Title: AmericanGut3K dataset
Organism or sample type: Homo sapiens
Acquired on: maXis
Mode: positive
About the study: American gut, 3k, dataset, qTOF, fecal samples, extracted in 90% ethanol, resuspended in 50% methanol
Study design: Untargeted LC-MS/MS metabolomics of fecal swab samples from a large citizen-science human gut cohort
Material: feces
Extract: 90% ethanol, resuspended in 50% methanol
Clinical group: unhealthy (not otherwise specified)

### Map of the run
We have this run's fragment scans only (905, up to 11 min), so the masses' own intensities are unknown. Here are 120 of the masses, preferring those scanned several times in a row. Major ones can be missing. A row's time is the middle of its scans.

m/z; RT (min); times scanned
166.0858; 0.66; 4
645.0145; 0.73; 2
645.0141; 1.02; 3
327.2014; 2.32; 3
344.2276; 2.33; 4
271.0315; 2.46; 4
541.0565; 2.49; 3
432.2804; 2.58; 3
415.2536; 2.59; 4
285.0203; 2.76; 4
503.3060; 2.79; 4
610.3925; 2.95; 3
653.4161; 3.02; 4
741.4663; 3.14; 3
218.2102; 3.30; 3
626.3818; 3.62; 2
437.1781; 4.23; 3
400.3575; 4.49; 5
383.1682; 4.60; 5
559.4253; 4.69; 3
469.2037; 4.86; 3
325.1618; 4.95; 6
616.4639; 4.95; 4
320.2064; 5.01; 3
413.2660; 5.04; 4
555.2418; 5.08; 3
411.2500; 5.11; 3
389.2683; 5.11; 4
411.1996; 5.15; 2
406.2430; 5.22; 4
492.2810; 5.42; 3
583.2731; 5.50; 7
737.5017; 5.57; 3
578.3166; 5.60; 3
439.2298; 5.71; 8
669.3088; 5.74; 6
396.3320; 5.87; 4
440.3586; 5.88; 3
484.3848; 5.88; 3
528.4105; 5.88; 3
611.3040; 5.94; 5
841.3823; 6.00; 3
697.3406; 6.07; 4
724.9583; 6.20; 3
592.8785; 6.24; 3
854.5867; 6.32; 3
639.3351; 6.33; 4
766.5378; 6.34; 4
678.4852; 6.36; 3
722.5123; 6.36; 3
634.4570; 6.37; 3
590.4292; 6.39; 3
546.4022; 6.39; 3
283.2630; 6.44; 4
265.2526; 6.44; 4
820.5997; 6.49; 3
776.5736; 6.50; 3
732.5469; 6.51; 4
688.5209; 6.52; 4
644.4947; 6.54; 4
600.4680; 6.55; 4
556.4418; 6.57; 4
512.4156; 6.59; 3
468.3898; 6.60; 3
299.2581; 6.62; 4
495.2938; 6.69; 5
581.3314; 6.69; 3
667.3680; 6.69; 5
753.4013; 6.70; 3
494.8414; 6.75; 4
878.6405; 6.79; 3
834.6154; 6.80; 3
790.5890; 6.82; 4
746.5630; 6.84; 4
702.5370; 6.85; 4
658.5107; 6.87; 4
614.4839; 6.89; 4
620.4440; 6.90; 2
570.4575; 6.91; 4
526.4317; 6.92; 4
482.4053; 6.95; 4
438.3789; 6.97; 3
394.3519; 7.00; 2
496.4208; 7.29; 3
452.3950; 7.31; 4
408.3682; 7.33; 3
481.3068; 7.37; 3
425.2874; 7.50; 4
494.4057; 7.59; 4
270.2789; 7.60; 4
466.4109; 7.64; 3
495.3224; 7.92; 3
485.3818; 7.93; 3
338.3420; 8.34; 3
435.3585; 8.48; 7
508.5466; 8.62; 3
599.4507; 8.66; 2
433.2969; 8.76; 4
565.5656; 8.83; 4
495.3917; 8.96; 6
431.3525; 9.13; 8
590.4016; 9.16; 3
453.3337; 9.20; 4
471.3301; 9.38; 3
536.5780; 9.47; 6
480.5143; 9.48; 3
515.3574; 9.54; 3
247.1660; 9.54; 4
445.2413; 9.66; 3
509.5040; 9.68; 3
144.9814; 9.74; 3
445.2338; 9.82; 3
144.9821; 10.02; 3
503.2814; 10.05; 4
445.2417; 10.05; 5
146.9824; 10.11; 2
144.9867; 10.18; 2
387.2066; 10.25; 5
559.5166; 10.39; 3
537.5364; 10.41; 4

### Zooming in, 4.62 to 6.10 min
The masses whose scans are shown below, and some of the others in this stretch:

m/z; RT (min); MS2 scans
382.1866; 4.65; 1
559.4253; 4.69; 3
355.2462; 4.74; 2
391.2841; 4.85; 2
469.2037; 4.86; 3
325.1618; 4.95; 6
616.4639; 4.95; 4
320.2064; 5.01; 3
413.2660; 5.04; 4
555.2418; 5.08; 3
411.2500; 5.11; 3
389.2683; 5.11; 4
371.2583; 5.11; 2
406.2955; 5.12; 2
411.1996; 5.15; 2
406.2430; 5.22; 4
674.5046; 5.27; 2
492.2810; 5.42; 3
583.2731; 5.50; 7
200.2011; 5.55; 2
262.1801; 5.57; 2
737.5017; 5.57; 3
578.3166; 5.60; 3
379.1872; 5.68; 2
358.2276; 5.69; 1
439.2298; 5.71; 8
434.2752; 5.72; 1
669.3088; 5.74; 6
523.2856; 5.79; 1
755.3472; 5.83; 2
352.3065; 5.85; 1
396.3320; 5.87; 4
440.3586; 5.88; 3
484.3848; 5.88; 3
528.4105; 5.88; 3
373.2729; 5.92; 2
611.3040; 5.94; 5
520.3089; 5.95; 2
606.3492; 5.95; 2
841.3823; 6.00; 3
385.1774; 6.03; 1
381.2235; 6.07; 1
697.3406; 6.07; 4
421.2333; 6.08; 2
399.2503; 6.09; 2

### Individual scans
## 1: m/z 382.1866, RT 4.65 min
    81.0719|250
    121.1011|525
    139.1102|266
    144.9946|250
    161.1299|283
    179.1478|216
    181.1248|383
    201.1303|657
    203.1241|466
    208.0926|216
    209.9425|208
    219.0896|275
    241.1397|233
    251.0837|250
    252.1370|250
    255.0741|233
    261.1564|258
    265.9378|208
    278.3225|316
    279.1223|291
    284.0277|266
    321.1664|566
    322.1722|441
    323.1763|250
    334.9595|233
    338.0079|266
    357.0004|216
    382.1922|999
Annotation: By mass alone: 121.1011 C9H13+.

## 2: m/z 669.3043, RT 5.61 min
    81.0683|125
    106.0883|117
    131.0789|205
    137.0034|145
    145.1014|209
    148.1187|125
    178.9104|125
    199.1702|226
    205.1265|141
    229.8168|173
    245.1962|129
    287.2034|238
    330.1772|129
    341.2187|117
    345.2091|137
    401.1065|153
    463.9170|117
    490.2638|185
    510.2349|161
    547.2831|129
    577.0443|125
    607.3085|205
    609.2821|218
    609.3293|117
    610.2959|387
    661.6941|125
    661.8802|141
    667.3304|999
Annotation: Tentative composition C31H50NaO14+. A better scan would help confirm this.

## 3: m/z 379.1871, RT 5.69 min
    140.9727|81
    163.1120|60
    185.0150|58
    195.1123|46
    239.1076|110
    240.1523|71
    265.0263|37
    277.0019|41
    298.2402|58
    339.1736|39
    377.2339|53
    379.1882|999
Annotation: Tentative composition C22H28NaO4+.

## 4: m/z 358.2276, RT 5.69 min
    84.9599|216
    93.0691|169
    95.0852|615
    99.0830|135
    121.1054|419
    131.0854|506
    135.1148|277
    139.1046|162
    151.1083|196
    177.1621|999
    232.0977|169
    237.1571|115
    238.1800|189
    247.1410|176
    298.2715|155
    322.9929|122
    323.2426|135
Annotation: Tentative composition C24H28N3+.

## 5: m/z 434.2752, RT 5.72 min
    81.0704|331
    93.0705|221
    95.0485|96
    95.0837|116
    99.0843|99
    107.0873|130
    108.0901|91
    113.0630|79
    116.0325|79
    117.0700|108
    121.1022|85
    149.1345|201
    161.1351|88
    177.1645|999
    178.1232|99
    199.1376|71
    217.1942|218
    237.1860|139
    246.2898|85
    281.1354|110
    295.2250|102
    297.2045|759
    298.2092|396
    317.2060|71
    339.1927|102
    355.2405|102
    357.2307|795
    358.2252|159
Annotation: Ion C21H40NO8+, likely [M+NH4]+ of C21H36O8; structure open. A better scan would help confirm this. Estimated probability 0.92.
Fragment ions:
  81.0704 = C6H9+
  93.0705 = C7H9+
  95.0485 = C6H7O+
  117.0700 = C9H9+
  177.1645 = C13H21+
  178.1232 = C11H16NO+
  217.1942 = C16H25+
  295.2250 = C18H31O3+ (loss of C3H9NO5)
  297.2045 = C17H29O4+ (loss of C4H11NO4)
Ranked candidates for C21H36O8 [M+NH4]+:
  [7-acetyloxy-4,4-bis(3-acetyloxypropyl)heptyl] acetate, CC(=O)OCCCC(CCCOC(C)=O)(CCCOC(C)=O)CCCOC(C)=O 0.18
  [(2S,3S,4R)-2,3,4-triacetyloxytridecyl] acetate, CCCCCCCCCC(OC(C)=O)C(OC(C)=O)C(COC(C)=O)OC(C)=O 0.03
  none of these 0.79

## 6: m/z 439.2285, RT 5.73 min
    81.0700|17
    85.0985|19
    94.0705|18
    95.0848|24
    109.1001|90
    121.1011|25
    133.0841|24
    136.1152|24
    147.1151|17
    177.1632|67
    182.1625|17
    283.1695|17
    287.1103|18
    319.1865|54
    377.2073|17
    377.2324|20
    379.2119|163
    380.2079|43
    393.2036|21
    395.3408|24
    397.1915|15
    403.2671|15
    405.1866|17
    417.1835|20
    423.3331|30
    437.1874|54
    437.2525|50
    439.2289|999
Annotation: Comes out with scan 5, and the two masses fit one molecule, C21H36O8, as [M+NH4]+ there and [M+Na]+ here. So this ion is probably C21H36NaO8+.
Fragment ions:
  81.0700 = C6H9+
  95.0848 = C7H11+
  109.1001 = C8H13+
  121.1011 = C9H13+
  177.1632 = C13H21+
  283.1695 = C19H23O2+
  319.1865 = C17H28NaO4+ (loss of C4H8O4)
  379.2119 = C21H31O6+
  439.2289 = precursor

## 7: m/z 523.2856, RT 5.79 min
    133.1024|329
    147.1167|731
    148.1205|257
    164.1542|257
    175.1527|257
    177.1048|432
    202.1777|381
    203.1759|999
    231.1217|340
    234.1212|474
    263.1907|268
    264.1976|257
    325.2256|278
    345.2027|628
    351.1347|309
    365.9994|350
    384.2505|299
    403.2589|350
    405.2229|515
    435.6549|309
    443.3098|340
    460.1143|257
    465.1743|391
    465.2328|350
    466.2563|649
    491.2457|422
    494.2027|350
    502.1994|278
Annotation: Tentative composition C26H44NaO9+. A better scan would help confirm this.

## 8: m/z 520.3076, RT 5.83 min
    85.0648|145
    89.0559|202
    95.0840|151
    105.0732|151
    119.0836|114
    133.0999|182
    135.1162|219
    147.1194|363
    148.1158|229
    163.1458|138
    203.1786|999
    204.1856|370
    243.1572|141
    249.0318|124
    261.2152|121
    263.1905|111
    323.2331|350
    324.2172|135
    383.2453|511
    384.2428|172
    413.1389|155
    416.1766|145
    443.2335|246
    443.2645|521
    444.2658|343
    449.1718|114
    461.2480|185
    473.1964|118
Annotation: Tentative composition C25H46NO10+. A better scan would help confirm this.

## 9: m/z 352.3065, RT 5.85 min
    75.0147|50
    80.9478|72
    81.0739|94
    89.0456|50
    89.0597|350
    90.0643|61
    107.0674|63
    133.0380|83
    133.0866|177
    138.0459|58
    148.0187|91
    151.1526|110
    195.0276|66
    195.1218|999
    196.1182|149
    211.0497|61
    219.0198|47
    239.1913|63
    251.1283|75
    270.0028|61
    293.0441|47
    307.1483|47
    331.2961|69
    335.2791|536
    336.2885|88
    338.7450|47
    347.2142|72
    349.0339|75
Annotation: Tentative composition C18H42NO5+. A better scan would help confirm this. Estimated probability 0.73.
Fragment ions:
  195.1218 = C8H19O5+ (loss of C10H23N)
  196.1182 = C7H18NO5+ (loss of C11H24)
  335.2791 = C18H39O5+ (loss of NH3)
Ranked candidates for C18H38O5 [M+NH4]+:
  2-[2-[2-(2-decoxyethoxy)ethoxy]ethoxy]ethanol, CCCCCCCCCCOCCOCCOCCOCCO 0.27
  none of these 0.73

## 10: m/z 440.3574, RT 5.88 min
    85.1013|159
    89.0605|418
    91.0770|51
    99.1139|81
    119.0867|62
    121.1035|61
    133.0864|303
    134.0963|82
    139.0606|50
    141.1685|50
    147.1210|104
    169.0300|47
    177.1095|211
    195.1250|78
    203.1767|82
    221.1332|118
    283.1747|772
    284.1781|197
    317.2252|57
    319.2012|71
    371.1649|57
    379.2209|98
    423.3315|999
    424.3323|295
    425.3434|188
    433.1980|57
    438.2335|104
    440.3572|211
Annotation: [M+NH4]+ of C22H46O7; a weak lead is CCCCCCCCCCOCCOCCOCCOCCOCCOCCO or something close to it. Estimated probability 0.58. Likely class: Organooxygen compounds.
Fragment ions:
  85.1013 = C6H13+
  89.0605 = C4H9O2+
  133.0864 = C6H13O3+
  139.0606 = C4H11O5+
  283.1747 = C12H27O7+ (loss of C10H23N)
  423.3315 = C22H47O7+ (loss of NH3)
  440.3572 = precursor

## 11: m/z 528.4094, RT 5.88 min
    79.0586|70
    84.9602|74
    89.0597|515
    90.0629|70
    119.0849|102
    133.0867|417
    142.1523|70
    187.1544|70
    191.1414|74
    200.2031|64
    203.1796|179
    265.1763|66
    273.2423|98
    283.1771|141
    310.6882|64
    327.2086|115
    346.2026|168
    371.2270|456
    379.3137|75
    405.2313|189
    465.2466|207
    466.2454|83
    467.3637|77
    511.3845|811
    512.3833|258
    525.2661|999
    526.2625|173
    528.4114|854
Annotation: Ion C26H58NO9+, likely [M+NH4]+ of C26H54O9; structure open. Estimated probability 0.94. Likely class: Organooxygen compounds.
Fragment ions:
  89.0597 = C4H9O2+
  119.0849 = C9H11+
  133.0867 = C6H13O3+
  191.1414 = C13H19O+
  203.1796 = C15H23+
  273.2423 = C16H33O3+
  283.1771 = C15H25NO4+•
  371.2270 = C16H35O9+ (loss of C10H23N)
  511.3845 = C26H55O9+ (loss of NH3)
  528.4114 = precursor
Ranked candidates for C26H54O9 [M+NH4]+:
  CCCCCCCCCCOCCOCCOCCOCCOCCOCCOCCOCCO 0.45
  CC(C)CCCCCCCOCCOCCOCCOCCOCCOCCOCCOCCO 0.05
  CCCCCC(CCC)COCCOCCOCCOCCOCCOCCOCCOCCO 0.04
  none of these 0.46

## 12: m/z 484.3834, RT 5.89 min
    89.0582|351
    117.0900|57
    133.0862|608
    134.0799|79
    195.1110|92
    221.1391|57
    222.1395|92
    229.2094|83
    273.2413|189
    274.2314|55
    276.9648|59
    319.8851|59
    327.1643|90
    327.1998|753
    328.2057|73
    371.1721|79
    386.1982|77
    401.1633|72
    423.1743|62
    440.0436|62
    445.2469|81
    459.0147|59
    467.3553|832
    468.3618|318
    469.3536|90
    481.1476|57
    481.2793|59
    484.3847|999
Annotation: Tentative composition C24H54NO8+. A better scan would help confirm this. Estimated probability 0.70.
Fragment ions:
  117.0900 = C6H13O2+
  133.0862 = C6H13O3+
  221.1391 = C10H21O5+
  327.1998 = C14H31O8+ (loss of C10H23N)
  467.3553 = C24H51O8+ (loss of NH3)
  484.3847 = precursor
Ranked candidates for C24H50O8 [M+NH4]+:
  CCCCCCCCCCOCCOCCOCCOCCOCCOCCOCCO 0.24
  none of these 0.76

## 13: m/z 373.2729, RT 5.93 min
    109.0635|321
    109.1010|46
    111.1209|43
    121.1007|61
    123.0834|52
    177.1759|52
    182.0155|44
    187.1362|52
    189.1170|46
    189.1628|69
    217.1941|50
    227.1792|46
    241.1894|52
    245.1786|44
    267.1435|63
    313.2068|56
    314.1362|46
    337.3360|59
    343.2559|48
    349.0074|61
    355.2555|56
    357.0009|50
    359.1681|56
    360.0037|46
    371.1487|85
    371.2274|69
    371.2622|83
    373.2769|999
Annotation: By mass alone: 121.1007 C9H13+, 109.1010 C8H13+.

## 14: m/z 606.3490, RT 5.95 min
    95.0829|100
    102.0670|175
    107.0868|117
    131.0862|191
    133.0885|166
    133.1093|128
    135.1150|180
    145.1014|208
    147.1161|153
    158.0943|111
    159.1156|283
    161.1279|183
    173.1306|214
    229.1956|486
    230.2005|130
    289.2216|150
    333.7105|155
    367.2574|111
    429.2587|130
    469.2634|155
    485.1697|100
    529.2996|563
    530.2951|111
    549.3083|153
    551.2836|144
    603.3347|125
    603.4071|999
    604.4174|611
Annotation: Tentative composition C29H52NO12+. A better scan would help confirm this.

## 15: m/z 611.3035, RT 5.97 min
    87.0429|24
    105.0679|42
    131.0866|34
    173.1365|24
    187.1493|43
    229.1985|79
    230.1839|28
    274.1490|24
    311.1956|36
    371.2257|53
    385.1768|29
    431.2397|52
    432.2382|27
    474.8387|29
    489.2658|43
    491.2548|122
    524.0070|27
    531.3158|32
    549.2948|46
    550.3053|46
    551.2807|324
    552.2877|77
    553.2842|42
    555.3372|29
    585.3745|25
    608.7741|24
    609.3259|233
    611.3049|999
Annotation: Tentative composition C29H48NaO12+. A better scan would help confirm this.

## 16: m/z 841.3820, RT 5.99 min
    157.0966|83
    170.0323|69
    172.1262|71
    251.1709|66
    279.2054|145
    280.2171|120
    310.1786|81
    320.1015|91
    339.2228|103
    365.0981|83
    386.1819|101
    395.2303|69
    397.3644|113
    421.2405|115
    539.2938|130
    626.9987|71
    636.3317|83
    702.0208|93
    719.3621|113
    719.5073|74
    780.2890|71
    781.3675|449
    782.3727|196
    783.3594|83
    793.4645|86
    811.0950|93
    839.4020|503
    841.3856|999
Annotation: Tentative composition C41H54N8NaO10+. A better scan would help confirm this. Estimated probability 0.78.
Fragment ions:
  157.0966 = C7H13N2O2+
  170.0323 = C7H5N3NaO+
  841.3856 = precursor

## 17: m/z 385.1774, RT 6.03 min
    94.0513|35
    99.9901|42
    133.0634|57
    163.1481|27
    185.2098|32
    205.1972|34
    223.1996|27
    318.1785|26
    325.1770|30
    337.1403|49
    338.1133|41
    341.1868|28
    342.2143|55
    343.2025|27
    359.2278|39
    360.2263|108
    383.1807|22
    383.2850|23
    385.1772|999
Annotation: Tentative composition C21H25N2O5+. A better scan would help confirm this.

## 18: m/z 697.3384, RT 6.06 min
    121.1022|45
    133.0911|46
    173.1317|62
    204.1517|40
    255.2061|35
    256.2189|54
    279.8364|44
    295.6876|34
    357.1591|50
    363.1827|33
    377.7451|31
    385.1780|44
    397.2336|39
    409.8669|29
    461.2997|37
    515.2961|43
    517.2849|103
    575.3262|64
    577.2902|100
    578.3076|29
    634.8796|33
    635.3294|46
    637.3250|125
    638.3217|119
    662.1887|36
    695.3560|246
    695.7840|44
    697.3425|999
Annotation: Tentative composition C33H54NaO14+. A better scan would help confirm this.

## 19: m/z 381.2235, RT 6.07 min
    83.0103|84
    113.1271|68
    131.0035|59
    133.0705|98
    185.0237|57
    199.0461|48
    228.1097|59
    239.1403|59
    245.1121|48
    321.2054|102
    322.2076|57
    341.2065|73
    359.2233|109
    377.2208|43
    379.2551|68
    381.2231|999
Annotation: Tentative composition C19H34NaO6+. A better scan would help confirm this.

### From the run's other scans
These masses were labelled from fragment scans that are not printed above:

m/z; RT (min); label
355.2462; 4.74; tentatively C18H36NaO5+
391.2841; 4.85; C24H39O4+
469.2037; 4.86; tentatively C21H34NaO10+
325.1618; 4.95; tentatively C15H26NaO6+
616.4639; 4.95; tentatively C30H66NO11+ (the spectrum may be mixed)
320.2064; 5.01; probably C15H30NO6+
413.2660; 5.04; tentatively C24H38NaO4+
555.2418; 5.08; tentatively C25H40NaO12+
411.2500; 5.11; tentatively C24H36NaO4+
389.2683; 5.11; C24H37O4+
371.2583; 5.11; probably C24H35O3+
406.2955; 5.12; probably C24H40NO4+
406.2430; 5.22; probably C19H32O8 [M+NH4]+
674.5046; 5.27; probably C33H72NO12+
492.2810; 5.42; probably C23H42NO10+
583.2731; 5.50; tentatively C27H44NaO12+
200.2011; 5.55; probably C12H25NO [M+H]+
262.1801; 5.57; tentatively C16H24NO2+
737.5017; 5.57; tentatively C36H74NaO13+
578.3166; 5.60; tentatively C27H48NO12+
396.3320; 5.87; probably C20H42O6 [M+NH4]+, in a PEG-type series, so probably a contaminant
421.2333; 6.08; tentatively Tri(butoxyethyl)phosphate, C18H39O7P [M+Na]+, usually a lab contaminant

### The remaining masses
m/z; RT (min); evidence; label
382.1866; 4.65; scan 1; no label
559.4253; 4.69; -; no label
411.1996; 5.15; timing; probably [M+Na]+ of the molecule that gives 406.2430 (C19H32O8)
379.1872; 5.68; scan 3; tentatively C22H28NaO4+
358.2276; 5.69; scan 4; tentatively C24H28N3+
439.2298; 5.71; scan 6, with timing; probably [M+Na]+ of the molecule that gives 434.2752 (C21H36O8)
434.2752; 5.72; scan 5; probably C21H36O8 [M+NH4]+
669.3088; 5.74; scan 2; tentatively C31H50NaO14+
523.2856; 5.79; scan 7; tentatively C26H44NaO9+
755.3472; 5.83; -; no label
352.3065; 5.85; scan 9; tentatively C18H42NO5+, in a PEG-type series, so probably a contaminant
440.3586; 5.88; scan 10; tentatively CCCCCCCCCCOCCOCCOCCOCCOCCOCCO or an isomer, C22H46O7 [M+NH4]+, usually a lab contaminant
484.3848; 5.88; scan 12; tentatively C24H54NO8+, in a PEG-type series, so probably a contaminant
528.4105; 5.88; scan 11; probably C26H54O9 [M+NH4]+, in a PEG-type series, so probably a contaminant
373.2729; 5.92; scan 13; no label
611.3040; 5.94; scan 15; tentatively C29H48NaO12+
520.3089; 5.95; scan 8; tentatively C25H46NO10+
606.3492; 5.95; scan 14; tentatively C29H52NO12+
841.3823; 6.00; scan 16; tentatively C41H54N8NaO10+
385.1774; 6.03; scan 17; tentatively C21H25N2O5+
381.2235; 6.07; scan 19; tentatively C19H34NaO6+
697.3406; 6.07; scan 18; tentatively C33H54NaO14+
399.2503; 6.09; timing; probably [M+H]+ of the molecule that gives 421.2333 (tentatively Tri(butoxyethyl)phosphate), usually a lab contaminant

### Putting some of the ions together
- At 5.22 min, 2 masses probably come from one molecule, C19H32O8: 406.2430 [M+NH4]+ and 411.1996 [M+Na]+.
- At 5.72 min, 2 masses probably come from one molecule, C21H36O8: 434.2752 [M+NH4]+ and 439.2298 [M+Na]+.
- At 6.08 min, 2 masses probably come from one molecule, tentatively Tri(butoxyethyl)phosphate (C18H39O7P), usually a lab contaminant: 421.2333 [M+Na]+ and 399.2503 [M+H]+.